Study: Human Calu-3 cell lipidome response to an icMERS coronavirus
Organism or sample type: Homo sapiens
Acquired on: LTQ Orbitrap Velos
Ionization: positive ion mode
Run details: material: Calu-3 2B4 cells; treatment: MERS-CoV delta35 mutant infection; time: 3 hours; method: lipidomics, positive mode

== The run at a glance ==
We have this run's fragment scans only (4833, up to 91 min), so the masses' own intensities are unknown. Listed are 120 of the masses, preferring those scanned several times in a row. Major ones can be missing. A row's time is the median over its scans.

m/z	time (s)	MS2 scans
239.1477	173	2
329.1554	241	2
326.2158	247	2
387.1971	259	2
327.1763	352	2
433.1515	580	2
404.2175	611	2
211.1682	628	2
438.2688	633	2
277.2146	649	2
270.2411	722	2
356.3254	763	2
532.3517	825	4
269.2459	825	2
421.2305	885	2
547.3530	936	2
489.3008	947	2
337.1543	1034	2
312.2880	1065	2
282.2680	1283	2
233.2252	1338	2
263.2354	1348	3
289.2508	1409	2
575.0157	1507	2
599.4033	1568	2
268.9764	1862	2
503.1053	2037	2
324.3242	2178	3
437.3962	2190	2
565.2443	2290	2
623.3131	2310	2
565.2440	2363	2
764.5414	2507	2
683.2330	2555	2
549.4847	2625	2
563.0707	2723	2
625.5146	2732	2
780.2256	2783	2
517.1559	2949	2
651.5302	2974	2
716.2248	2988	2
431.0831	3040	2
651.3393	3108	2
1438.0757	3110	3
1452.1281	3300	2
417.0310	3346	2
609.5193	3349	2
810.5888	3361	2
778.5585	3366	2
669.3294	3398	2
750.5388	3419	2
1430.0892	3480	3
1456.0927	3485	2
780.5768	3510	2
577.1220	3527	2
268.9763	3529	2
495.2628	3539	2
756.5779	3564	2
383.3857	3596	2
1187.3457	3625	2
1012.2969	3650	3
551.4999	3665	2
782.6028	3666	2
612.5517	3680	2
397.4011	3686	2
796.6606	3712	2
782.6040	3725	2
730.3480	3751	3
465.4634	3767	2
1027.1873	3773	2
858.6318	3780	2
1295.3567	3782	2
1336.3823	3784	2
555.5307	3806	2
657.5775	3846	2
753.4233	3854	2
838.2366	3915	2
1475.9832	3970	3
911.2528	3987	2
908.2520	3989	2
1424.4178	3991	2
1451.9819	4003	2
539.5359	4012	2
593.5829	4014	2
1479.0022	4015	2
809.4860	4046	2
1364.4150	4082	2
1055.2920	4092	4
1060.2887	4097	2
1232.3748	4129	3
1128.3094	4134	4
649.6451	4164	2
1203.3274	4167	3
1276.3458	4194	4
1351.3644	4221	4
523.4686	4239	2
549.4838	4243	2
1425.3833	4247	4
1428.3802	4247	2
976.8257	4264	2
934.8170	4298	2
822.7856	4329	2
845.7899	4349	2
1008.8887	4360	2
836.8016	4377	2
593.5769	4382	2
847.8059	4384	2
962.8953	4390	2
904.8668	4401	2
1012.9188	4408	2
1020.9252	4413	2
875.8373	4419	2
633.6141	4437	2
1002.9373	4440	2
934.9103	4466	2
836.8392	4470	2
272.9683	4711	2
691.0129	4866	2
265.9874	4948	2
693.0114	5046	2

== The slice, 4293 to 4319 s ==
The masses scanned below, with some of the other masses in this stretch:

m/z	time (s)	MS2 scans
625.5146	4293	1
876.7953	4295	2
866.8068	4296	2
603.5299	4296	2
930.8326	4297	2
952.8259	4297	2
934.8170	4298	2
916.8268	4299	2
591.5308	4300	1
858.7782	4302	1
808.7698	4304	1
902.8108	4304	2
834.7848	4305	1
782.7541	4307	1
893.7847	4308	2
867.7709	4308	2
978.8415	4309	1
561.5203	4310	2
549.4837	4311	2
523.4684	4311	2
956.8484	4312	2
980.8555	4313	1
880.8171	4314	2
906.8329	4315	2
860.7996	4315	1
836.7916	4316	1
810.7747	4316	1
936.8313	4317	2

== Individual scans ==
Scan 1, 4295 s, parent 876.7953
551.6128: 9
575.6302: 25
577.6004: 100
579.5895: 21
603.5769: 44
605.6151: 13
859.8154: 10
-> Ion formula C55H106NO6+; adduct and structure open. This scan alone may not settle the call.

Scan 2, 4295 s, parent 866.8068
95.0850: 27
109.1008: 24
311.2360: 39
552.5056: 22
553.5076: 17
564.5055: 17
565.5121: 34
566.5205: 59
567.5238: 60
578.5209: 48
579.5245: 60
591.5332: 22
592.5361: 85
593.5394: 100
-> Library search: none. Formula: undetermined. By mass alone: 109.1008 C8H13+, 95.0850 C7H11+.

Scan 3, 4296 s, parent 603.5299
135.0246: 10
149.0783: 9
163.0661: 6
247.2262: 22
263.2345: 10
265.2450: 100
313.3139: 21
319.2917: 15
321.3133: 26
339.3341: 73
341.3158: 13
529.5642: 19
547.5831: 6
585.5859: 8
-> Ion formula C39H71O4+; adduct and structure open. This scan alone may not settle the call.

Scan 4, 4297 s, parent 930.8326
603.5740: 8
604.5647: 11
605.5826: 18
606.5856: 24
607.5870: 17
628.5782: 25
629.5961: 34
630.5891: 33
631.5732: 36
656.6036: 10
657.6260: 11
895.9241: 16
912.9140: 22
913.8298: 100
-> Best ion formula, uncertain: C59H110NO6+. The selected precursor is its M+2 isotope peak.

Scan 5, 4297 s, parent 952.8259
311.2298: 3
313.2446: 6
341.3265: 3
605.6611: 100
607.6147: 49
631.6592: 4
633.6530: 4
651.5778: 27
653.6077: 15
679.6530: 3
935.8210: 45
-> Ion formula C61H110NO6+; adduct and structure open. This scan alone may not settle the call.

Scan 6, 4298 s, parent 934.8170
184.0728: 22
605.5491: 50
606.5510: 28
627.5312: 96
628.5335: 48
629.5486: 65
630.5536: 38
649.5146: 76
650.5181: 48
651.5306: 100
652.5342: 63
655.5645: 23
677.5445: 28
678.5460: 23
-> Best ion formula, uncertain: C61H108NO5+. Confidence 0.80.

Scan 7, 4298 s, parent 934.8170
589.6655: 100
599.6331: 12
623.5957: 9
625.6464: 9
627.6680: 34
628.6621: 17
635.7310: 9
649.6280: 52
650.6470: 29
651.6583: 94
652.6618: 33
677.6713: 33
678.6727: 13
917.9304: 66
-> Best ion formula, uncertain: C61H108NO5+. This scan alone may not settle the call.

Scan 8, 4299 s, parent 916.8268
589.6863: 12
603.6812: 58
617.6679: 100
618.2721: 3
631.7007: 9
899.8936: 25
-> Best ion formula, uncertain: C58H110NO6+. This scan alone may not settle the call.

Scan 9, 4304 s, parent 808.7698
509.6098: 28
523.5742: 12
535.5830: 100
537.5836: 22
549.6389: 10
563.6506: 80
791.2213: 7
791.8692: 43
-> Best ion formula, uncertain: C51H102NO5+.

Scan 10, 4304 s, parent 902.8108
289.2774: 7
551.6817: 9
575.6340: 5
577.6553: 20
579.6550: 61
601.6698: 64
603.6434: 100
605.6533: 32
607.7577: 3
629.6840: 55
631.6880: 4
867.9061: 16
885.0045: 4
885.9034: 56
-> Ion formula C57H108NO6+; adduct and structure open.

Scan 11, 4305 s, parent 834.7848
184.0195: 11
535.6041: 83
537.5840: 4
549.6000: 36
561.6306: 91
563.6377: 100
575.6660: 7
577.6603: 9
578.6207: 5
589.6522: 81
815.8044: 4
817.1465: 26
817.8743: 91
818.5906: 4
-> Best ion formula, uncertain: C53H104NO5+.

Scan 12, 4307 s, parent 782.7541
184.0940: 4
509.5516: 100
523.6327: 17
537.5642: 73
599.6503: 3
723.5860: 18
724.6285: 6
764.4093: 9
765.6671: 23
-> Best ion formula, uncertain: C49H100NO5+.

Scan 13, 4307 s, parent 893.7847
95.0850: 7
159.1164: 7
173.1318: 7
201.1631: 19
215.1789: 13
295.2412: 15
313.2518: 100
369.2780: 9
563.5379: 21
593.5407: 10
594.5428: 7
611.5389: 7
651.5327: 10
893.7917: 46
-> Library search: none. Formula: undetermined. By mass alone: 173.1318 C13H17+, 159.1164 C12H15+, 95.0850 C7H11+.

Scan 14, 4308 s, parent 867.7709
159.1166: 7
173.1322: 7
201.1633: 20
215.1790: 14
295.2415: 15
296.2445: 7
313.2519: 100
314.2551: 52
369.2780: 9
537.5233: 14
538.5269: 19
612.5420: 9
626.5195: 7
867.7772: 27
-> Best ion formula, uncertain: C57H103O5+.

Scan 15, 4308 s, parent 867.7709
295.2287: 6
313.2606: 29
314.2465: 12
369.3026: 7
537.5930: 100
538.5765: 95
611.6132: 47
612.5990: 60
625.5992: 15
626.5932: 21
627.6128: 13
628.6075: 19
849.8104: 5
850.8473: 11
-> Best ion formula, uncertain: C57H103O5+. This scan alone may not settle the call. Much of the strong signal is not assigned to this ion.

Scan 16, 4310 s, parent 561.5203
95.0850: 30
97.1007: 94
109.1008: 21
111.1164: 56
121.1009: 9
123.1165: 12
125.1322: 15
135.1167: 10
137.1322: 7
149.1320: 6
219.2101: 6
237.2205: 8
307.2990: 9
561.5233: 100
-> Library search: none. Ranked ion formulas (unconfirmed): C37H69O3+ 0.90. By mass alone: 125.1322 C9H17+, 111.1164 C8H15+, 109.1008 C8H13+, 97.1007 C7H13+, 95.0850 C7H11+.

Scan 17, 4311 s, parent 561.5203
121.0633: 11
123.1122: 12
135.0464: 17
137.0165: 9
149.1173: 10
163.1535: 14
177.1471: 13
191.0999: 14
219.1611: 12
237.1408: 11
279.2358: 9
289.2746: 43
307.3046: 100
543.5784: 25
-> Best ion formula, uncertain: C37H69O3+. This ion alone may not settle the call. Much of the strong signal is not assigned to this ion.

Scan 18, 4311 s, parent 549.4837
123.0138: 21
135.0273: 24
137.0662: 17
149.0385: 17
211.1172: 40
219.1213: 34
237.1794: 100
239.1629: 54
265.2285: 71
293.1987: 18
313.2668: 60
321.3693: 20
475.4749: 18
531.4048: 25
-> Ion formula C35H65O4+; adduct and structure open. This scan alone may not settle the call.

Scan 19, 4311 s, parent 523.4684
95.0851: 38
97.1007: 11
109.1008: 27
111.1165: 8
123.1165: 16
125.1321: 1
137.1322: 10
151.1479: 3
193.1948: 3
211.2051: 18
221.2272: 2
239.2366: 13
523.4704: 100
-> Best ion formula, uncertain: C33H63O4+.

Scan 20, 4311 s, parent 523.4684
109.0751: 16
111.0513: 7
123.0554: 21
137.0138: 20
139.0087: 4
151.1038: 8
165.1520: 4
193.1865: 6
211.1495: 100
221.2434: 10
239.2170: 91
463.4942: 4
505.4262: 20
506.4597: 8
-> Ion formula C33H63O4+; adduct and structure open. This scan alone may not settle the call.

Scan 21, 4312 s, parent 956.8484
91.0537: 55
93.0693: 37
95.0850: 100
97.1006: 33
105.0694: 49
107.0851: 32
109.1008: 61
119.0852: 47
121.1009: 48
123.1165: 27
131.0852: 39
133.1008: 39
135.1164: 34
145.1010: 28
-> Best ion formula, uncertain: C61H112NO6+.

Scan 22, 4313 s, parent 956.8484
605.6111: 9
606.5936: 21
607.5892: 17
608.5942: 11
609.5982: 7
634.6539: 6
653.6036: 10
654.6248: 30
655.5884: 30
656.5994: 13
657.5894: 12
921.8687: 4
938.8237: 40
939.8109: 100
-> Best ion formula, uncertain: C61H112NO6+. The selected precursor is its M+2 isotope peak.

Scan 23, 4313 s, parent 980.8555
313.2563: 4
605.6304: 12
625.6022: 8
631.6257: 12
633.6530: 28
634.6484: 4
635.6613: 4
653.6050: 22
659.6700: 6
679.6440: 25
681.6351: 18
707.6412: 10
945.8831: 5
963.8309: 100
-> Best ion formula, uncertain: C63H114NO6+.

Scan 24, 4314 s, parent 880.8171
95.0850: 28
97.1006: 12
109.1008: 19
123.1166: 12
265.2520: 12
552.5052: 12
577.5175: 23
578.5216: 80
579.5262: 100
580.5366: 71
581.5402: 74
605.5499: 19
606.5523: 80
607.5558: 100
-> Best ion formula, uncertain: C55H108NO6+. The selected precursor is its M+2 isotope peak.

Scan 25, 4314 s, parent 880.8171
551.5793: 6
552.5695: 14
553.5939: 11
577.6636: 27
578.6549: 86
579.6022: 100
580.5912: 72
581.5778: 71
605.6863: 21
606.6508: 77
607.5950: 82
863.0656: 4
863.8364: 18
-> Best ion formula, uncertain: C55H108NO6+. The selected precursor is its M+2 isotope peak.

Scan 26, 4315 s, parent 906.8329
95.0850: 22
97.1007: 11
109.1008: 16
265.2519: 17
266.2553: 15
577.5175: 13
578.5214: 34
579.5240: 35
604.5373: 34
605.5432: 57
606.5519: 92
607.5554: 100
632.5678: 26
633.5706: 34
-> Ion formula C57H110NO6+; adduct and structure open. The selected precursor is its M+2 isotope peak.

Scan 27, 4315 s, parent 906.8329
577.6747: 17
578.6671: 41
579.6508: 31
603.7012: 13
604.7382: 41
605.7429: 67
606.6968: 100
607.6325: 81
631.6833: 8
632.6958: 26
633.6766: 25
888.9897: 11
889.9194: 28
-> Best ion formula, uncertain: C57H110NO6+. The selected precursor is its M+2 isotope peak.

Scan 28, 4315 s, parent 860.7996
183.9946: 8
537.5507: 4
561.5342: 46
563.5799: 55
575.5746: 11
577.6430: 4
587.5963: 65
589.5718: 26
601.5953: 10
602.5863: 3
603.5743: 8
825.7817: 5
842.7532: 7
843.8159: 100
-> Best ion formula, uncertain: C55H106NO5+. This scan alone may not settle the call.

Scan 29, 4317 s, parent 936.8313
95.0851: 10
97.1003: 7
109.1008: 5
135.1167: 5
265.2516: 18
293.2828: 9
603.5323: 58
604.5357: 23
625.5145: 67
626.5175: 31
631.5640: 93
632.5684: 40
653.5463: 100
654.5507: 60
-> Best ion formula, uncertain: C61H110NO5+.

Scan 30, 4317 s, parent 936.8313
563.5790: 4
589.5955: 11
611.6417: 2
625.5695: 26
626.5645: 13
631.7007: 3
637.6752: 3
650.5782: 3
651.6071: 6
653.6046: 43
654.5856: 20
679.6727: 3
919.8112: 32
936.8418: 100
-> Best ion formula, uncertain: C61H110NO5+.

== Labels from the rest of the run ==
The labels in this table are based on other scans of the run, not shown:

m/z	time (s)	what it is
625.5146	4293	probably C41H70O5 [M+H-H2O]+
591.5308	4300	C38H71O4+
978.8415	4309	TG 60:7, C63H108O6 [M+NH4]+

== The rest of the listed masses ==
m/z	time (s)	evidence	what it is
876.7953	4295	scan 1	probably C55H106NO6+
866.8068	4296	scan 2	unknown
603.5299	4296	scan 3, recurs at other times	probably C39H71O4+ (perhaps background, or a peak's tail)
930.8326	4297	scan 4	perhaps an isotope peak of C59H110NO6+
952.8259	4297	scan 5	probably C61H110NO6+
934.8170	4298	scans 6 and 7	tentatively C61H108NO5+
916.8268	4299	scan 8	tentatively C58H110NO6+
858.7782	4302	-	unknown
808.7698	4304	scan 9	tentatively C51H102NO5+
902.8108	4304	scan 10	probably C57H108NO6+
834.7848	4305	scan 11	tentatively C53H104NO5+
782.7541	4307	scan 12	tentatively C49H100NO5+
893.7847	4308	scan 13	unknown
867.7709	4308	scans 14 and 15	tentatively C57H103O5+
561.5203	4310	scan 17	tentatively C37H69O3+ (the spectrum may be mixed)
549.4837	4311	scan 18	probably C35H65O4+
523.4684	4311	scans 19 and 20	tentatively C33H63O4+
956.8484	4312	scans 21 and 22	perhaps an isotope peak of C61H112NO6+
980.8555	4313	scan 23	tentatively C63H114NO6+
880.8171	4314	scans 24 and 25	perhaps an isotope peak of C55H108NO6+
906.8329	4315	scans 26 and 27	perhaps an isotope peak of C57H110NO6+
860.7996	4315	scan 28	tentatively C55H106NO5+
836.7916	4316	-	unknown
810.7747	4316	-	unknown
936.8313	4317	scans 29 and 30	tentatively C61H110NO5+